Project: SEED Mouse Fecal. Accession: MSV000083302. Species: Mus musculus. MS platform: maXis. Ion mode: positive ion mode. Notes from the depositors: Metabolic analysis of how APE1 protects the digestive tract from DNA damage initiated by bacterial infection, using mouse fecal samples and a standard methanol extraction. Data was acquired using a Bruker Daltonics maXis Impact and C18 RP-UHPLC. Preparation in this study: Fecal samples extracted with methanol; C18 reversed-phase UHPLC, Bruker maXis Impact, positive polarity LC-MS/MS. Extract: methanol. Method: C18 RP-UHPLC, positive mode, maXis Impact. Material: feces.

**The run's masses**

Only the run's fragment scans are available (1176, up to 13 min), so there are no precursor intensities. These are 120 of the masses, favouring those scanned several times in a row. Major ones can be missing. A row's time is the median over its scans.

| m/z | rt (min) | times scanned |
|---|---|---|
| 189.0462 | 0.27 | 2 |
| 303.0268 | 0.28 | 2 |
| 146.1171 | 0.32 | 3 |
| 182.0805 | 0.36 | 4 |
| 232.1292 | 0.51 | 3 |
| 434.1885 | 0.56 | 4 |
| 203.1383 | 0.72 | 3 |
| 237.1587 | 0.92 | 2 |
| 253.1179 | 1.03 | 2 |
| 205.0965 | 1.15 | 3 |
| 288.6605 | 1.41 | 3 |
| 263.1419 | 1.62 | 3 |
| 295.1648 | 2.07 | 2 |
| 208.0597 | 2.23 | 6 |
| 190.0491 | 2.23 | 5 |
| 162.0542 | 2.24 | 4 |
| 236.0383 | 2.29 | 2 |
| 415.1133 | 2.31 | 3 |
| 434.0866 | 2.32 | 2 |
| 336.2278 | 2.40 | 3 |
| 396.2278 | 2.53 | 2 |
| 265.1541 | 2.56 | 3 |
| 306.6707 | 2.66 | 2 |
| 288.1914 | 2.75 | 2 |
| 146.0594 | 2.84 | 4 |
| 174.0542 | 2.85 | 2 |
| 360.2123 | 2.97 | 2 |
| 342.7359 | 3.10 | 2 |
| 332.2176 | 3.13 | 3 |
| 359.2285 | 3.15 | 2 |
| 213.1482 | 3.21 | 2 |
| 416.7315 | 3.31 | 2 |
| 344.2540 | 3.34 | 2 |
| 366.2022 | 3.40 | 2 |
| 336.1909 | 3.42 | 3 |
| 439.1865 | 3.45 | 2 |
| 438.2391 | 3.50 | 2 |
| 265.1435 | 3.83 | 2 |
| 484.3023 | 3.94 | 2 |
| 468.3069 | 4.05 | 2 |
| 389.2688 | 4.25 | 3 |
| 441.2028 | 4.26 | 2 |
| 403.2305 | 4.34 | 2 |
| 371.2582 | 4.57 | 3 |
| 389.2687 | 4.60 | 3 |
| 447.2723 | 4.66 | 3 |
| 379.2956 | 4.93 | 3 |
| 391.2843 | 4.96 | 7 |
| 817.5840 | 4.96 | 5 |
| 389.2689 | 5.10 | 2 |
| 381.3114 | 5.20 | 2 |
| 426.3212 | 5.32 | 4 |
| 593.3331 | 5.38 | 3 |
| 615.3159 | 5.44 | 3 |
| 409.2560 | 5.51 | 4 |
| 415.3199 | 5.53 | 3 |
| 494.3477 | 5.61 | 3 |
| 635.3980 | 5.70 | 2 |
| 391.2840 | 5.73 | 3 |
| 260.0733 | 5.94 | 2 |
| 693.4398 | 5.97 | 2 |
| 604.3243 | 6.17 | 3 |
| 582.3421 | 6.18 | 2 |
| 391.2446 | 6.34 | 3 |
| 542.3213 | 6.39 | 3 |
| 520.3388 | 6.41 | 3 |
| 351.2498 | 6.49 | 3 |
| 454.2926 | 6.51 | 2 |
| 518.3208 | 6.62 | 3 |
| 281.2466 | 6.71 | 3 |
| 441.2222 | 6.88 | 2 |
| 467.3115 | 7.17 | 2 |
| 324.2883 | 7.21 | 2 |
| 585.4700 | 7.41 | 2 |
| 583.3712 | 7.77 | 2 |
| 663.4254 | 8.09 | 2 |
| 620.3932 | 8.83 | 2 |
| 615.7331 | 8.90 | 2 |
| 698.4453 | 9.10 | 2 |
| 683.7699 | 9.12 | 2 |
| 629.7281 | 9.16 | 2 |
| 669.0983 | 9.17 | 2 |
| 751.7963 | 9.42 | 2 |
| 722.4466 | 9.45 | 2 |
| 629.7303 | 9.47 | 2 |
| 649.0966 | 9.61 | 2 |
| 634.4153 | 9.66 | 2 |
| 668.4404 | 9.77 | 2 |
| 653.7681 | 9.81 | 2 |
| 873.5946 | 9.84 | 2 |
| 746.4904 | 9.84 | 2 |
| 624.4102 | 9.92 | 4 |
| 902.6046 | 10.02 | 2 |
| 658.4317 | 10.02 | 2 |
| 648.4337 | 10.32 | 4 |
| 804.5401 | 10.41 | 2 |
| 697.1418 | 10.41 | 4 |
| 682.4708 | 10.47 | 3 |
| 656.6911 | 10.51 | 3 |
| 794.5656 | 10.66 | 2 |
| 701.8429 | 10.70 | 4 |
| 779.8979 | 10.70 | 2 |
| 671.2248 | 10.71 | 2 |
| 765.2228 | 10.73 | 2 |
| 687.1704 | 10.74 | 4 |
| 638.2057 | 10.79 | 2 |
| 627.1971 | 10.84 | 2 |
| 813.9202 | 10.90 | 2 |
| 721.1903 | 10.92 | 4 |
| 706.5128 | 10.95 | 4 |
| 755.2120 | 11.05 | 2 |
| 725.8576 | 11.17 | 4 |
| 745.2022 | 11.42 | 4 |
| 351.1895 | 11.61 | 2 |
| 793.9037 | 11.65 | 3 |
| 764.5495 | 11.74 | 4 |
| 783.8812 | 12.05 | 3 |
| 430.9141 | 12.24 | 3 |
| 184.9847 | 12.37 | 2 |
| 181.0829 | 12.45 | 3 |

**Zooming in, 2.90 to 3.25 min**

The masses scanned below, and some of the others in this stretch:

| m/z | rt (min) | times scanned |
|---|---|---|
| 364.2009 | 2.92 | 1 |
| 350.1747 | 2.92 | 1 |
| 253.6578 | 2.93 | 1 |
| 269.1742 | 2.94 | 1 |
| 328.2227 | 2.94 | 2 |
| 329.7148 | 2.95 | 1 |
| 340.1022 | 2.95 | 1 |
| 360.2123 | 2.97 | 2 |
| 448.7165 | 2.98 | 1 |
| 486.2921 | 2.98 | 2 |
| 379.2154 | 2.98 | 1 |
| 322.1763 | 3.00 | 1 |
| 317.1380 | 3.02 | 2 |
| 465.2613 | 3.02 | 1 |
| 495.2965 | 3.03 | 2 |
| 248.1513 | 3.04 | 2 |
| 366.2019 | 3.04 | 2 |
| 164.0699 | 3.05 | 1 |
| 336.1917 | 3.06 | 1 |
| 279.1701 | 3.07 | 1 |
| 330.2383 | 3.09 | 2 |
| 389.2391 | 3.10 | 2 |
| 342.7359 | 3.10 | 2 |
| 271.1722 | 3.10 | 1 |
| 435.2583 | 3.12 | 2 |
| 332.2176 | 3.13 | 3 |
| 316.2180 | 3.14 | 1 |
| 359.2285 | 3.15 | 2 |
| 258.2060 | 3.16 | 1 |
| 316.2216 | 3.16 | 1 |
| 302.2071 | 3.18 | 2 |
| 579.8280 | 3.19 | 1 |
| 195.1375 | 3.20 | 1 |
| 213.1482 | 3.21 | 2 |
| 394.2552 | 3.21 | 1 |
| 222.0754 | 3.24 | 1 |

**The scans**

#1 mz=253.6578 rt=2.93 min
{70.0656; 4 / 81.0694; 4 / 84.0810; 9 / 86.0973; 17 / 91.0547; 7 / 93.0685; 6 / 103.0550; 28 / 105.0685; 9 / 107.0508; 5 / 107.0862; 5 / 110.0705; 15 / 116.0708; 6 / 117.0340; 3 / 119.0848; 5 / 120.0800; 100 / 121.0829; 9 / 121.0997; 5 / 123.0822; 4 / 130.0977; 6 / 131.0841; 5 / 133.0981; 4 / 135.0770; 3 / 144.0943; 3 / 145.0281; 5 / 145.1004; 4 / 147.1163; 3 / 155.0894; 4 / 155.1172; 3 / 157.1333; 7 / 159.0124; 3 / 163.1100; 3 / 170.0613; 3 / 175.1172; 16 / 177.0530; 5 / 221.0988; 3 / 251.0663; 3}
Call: Unassigned.

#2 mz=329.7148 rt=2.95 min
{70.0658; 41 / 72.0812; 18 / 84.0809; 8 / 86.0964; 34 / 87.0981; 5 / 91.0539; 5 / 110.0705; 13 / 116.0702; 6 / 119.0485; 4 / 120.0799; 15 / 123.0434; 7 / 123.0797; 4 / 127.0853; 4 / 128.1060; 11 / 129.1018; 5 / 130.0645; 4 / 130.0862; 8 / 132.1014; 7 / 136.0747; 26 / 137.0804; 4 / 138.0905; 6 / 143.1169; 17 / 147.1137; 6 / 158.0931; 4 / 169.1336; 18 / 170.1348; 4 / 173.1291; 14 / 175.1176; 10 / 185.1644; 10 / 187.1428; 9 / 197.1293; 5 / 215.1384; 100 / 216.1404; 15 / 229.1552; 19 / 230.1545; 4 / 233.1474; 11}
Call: Low-mass fragments fit 120.0799 C8H10N+, 110.0705 C5H8N3+, 86.0964 C5H12N+, 72.0812 C4H10N+, 70.0658 C4H8N+. Possible markers: 120.0799 (phenylalanine immonium), 86.0964 (leucine or isoleucine immonium), 70.0658 (proline immonium).

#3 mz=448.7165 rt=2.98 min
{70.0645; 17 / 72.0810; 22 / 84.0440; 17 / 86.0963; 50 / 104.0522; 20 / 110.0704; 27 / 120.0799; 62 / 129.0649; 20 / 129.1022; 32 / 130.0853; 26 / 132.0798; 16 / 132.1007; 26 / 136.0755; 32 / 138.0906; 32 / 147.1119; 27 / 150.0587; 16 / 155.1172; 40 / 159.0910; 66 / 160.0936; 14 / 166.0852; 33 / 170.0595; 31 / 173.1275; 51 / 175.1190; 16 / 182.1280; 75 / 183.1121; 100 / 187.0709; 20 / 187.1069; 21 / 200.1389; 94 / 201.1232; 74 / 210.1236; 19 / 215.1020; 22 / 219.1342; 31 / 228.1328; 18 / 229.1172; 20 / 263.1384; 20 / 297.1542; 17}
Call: Low-mass fragments fit 159.0910 C10H11N2+, 136.0755 C8H10NO+, 129.1022 C6H13N2O+, 120.0799 C8H10N+, 86.0963 C5H12N+. Possible markers: 159.0910 (tryptophan immonium), 136.0755 (tyrosine immonium), 120.0799 (phenylalanine immonium).

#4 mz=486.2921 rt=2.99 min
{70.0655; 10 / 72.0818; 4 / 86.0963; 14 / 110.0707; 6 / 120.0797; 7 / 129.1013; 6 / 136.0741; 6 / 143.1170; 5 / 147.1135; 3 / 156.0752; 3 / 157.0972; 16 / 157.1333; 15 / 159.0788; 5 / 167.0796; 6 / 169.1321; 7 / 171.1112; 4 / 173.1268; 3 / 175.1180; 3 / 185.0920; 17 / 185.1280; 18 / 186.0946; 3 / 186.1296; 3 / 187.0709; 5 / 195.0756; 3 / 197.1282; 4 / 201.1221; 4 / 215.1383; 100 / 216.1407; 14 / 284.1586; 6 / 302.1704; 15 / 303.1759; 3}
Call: C22H40N5O7+; most likely C22H39N5O7 as [M+H]+. No structure assigned. Class: Polypeptides.
Ranked candidates for C22H39N5O7 [M+H]+:
  CC(C)CC(N)C(=O)NC(C)C(=O)NC(CO)C(=O)N1CCCC1C(=O)NC(C(=O)O)C(C)C (in silico) 9%
  CC(C)CC(NC(=O)C(C)N)C(=O)NC(CO)C(=O)N1CCCC1C(=O)NC(C(=O)O)C(C)C (in silico) 3%
  not listed 88%

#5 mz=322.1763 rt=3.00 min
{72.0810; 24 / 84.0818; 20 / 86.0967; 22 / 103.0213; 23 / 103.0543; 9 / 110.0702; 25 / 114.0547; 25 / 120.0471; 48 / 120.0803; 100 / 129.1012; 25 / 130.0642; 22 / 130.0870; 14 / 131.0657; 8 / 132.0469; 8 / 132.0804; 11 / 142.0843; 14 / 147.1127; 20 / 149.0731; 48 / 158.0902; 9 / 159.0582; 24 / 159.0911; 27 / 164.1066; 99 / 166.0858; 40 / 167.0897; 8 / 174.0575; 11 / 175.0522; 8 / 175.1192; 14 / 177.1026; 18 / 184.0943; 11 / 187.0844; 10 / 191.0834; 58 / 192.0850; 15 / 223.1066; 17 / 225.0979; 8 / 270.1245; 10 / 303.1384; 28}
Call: C16H24N3O4+; most likely C16H23N3O4 as [M+H]+. No structure assigned.
Ranked candidates for C16H23N3O4 [M+H]+:
  Val-Gly-Phe, CC(C)C(N)C(=O)NCC(=O)NC(Cc1ccccc1)C(=O)O 43%
  not listed 57%

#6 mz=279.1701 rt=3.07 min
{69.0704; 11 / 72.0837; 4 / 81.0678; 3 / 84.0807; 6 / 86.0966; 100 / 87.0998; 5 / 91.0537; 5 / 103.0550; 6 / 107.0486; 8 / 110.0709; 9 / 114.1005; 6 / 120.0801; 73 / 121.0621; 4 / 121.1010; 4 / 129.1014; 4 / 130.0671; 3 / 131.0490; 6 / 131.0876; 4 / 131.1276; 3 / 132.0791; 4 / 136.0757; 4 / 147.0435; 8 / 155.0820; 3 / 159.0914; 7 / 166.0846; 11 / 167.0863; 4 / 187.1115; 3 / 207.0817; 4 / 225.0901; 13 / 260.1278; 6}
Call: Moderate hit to H-Leu-Phe-OH, c1ccccc1CC(NC(=O)C(N)CC(C)C)C(=O)O; C15H22N2O3 as [M+H]+. The formula is firmer than the structure. (Organic acids and derivatives / Carboxylic acids and derivatives)

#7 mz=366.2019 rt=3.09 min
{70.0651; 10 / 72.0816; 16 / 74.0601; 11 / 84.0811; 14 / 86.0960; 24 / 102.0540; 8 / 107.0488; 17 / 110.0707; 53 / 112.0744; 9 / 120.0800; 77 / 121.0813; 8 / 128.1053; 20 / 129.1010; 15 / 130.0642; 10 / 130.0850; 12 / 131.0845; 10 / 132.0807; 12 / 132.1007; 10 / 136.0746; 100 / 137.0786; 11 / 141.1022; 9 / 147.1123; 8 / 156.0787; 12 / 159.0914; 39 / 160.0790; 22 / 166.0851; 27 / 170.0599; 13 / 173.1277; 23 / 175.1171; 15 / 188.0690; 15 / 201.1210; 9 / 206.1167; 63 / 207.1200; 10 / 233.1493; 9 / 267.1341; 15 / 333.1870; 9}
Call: Best ion formula, uncertain: C18H28N3O5+.
Ranked candidates for C18H27N3O5 [M+H]+:
  Ser-Leu-Phe, CC(C)CC(NC(=O)C(N)CO)C(=O)NC(Cc1ccccc1)C(=O)O 4%
  CC(=O)NOC(=O)C(CC(C)C)NC(=O)C(O)C(N)Cc1ccccc1 3%
  Leu-Ser-Phe, CC(C)CC(N)C(=O)NC(CO)C(=O)NC(Cc1ccccc1)C(=O)O 3%
  not listed 90%

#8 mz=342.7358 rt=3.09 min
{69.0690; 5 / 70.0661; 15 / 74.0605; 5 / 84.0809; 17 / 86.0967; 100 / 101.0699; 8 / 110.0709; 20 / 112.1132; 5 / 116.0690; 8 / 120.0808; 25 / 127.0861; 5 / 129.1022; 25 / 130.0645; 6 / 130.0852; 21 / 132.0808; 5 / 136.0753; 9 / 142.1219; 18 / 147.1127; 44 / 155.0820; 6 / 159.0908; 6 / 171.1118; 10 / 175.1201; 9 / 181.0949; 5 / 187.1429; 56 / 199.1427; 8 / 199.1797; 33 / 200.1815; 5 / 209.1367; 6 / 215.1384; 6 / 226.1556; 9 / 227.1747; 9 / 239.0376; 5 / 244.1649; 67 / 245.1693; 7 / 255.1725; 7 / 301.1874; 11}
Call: Low-mass fragments fit 129.1022 C6H13N2O+, 120.0808 C8H10N+, 101.0699 C4H9N2O+, 86.0967 C5H12N+, 84.0809 C5H10N+. Possible markers: 120.0808 (phenylalanine immonium), 86.0967 (leucine or isoleucine immonium), 84.0809 (lysine or pipecolate immonium).

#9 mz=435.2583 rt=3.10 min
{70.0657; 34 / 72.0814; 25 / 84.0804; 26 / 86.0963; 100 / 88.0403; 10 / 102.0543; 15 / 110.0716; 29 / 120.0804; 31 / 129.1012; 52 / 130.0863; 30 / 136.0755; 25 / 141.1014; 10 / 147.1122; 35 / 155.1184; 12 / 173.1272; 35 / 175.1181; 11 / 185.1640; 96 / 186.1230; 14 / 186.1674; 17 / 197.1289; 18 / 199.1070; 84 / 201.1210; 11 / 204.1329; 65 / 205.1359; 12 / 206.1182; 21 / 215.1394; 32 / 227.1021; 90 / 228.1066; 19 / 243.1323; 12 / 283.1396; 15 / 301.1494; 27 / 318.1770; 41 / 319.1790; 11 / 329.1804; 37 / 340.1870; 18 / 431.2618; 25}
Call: Low-mass fragments fit 130.0863 C6H12NO2+, 120.0804 C8H10N+, 86.0963 C5H12N+, 84.0804 C5H10N+, 70.0657 C4H8N+. Possible markers: 120.0804 (phenylalanine immonium), 86.0963 (leucine or isoleucine immonium), 84.0804 (lysine or pipecolate immonium).

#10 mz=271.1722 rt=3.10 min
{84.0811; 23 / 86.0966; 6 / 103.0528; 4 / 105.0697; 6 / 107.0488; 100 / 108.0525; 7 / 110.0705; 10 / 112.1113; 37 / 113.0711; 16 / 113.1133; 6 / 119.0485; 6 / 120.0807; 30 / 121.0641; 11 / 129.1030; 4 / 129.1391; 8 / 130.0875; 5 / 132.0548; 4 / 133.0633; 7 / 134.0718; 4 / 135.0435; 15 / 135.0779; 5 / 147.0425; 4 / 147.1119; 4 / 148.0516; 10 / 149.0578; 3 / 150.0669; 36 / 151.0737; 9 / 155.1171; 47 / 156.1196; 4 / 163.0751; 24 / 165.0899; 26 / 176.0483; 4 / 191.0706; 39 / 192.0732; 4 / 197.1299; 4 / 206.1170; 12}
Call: Low-mass fragments fit 112.1113 C7H14N+.

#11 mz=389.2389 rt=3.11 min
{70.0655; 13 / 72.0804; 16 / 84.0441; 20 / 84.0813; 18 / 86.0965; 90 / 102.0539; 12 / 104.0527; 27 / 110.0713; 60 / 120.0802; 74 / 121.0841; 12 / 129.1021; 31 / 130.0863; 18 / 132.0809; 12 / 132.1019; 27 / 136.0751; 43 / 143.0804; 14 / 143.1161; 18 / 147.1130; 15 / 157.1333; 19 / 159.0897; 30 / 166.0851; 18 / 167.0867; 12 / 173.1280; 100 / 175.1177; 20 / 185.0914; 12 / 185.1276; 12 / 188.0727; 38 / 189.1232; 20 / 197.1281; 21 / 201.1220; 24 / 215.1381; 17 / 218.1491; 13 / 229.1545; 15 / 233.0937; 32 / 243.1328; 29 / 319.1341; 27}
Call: Best ion formula, uncertain: C17H33N4O6+.

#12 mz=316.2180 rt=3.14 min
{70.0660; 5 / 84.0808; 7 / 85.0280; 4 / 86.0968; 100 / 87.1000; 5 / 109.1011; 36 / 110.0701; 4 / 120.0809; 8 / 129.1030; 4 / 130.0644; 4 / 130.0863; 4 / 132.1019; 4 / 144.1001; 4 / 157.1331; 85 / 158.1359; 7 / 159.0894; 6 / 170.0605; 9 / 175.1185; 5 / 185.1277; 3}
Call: Low-mass fragments fit 109.1011 C8H13+, 86.0968 C5H12N+, 84.0808 C5H10N+. Possible markers: 86.0968 (leucine or isoleucine immonium).

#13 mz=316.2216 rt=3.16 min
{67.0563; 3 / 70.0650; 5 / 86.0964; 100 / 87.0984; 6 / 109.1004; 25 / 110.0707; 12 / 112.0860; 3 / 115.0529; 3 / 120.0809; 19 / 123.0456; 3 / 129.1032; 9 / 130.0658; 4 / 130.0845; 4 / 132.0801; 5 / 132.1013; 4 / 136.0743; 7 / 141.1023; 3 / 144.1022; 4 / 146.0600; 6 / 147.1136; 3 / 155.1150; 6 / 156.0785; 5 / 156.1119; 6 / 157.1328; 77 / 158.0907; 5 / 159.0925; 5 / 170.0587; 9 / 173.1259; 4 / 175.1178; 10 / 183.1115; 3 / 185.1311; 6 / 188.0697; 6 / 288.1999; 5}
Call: Best ion formula, uncertain: C15H30N3O4+.

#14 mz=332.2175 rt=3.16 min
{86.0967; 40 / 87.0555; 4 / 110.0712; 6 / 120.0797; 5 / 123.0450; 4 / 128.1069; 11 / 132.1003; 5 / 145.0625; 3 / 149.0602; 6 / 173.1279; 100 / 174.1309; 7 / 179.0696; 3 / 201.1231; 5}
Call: C15H30N3O5+; most likely C15H29N3O5 as [M+H]+. No structure assigned. Class: Carboxylic acids and derivatives.
Ranked candidates for C15H29N3O5 [M+H]+:
  Ser-Ile-Ile, CCC(C)C(NC(=O)C(NC(=O)C(N)CO)C(C)CC)C(=O)O 16%
  Ser-Ile-Leu, CCC(C)C(NC(=O)C(N)CO)C(=O)NC(CC(C)C)C(=O)O 10%
  Ser-Leu-Leu, CC(C)CC(NC(=O)C(CC(C)C)NC(=O)C(N)CO)C(=O)O 4%
  Ser-Leu-Ile, CCC(C)C(NC(=O)C(CC(C)C)NC(=O)C(N)CO)C(=O)O 4%
  not listed 66%

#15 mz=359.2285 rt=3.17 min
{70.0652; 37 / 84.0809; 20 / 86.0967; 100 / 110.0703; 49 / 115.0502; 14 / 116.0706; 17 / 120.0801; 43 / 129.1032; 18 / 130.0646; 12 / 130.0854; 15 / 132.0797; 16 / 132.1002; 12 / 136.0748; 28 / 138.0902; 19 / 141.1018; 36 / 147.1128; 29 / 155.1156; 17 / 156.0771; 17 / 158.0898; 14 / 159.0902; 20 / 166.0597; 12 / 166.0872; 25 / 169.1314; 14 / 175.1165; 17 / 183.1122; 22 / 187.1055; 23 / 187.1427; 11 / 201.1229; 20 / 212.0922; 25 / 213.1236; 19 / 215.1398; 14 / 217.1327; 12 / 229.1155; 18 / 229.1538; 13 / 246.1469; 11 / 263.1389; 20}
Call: [M+H]+ of C16H30N4O5; a weak lead is Asn-Leu-Ile, CCC(C)C(NC(=O)C(CC(C)C)NC(=O)C(N)CC(N)=O)C(=O)O or something close to it. A better scan would help confirm this.

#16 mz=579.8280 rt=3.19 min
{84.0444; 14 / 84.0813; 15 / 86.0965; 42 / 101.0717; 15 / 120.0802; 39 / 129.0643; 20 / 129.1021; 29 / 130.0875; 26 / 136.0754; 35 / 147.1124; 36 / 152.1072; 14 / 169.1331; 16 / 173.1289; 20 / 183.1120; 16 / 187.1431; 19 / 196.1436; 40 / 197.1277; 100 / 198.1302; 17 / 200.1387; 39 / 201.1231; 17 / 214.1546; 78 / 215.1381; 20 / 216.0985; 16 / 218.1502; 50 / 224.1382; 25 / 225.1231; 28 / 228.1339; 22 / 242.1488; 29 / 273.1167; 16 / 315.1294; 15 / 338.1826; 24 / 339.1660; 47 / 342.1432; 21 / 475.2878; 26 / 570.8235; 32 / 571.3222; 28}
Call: Low-mass fragments fit 129.1021 C6H13N2O+, 120.0802 C8H10N+, 86.0965 C5H12N+, 84.0813 C5H10N+, 84.0444 C4H6NO+. Possible markers: 120.0802 (phenylalanine immonium), 86.0965 (leucine or isoleucine immonium).

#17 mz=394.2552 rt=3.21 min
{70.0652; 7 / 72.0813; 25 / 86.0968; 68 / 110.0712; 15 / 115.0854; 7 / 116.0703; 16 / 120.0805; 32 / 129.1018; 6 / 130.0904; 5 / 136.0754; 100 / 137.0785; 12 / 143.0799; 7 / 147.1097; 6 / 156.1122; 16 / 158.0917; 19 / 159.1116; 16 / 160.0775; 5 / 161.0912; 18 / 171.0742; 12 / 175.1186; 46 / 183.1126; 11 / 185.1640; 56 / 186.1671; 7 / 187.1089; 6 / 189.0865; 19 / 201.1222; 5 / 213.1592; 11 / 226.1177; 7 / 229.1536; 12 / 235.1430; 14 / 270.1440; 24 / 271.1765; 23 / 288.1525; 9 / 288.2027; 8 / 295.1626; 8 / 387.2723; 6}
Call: Low-mass fragments fit 161.0912 C6H13N2O3+, 120.0805 C8H10N+, 116.0703 C5H10NO2+, 86.0968 C5H12N+, 72.0813 C4H10N+. Possible markers: 120.0805 (phenylalanine immonium), 86.0968 (leucine or isoleucine immonium).

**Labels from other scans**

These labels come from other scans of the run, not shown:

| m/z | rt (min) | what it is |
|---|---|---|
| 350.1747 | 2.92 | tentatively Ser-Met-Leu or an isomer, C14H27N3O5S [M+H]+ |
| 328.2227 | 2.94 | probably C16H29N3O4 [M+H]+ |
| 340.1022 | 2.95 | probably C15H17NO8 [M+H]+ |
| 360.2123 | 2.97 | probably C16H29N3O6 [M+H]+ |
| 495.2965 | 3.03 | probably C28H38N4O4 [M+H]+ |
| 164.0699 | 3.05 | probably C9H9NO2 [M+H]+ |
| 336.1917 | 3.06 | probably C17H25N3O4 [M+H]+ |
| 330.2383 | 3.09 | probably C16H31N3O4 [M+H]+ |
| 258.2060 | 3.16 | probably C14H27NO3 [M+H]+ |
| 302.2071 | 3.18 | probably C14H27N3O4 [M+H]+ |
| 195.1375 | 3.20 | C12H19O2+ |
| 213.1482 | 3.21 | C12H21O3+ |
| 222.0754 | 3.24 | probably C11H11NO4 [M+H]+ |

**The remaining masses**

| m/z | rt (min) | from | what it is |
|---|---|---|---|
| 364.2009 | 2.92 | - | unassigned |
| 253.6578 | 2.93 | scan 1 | unassigned |
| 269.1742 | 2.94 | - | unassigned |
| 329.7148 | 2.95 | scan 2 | unassigned |
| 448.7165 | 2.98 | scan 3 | unassigned |
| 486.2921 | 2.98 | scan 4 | probably C22H39N5O7 [M+H]+ |
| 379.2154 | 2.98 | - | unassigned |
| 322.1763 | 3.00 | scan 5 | probably C16H23N3O4 [M+H]+ |
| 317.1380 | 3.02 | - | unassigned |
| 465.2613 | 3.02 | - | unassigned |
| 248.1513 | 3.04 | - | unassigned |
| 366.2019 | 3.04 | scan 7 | tentatively C18H28N3O5+ |
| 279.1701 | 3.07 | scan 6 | tentatively H-Leu-Phe-OH or an isomer, C15H22N2O3 [M+H]+ |
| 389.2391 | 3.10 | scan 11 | tentatively C17H33N4O6+ |
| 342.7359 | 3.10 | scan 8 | unassigned |
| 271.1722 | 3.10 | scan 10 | unassigned |
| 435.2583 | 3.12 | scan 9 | unassigned |
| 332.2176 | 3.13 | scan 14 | probably C15H29N3O5 [M+H]+ |
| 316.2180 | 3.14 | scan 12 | unassigned |
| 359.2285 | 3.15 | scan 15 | tentatively Asn-Leu-Ile or an isomer, C16H30N4O5 [M+H]+ |
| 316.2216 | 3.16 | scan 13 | tentatively C15H30N3O4+ |
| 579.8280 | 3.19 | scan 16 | unassigned |
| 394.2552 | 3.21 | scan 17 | unassigned |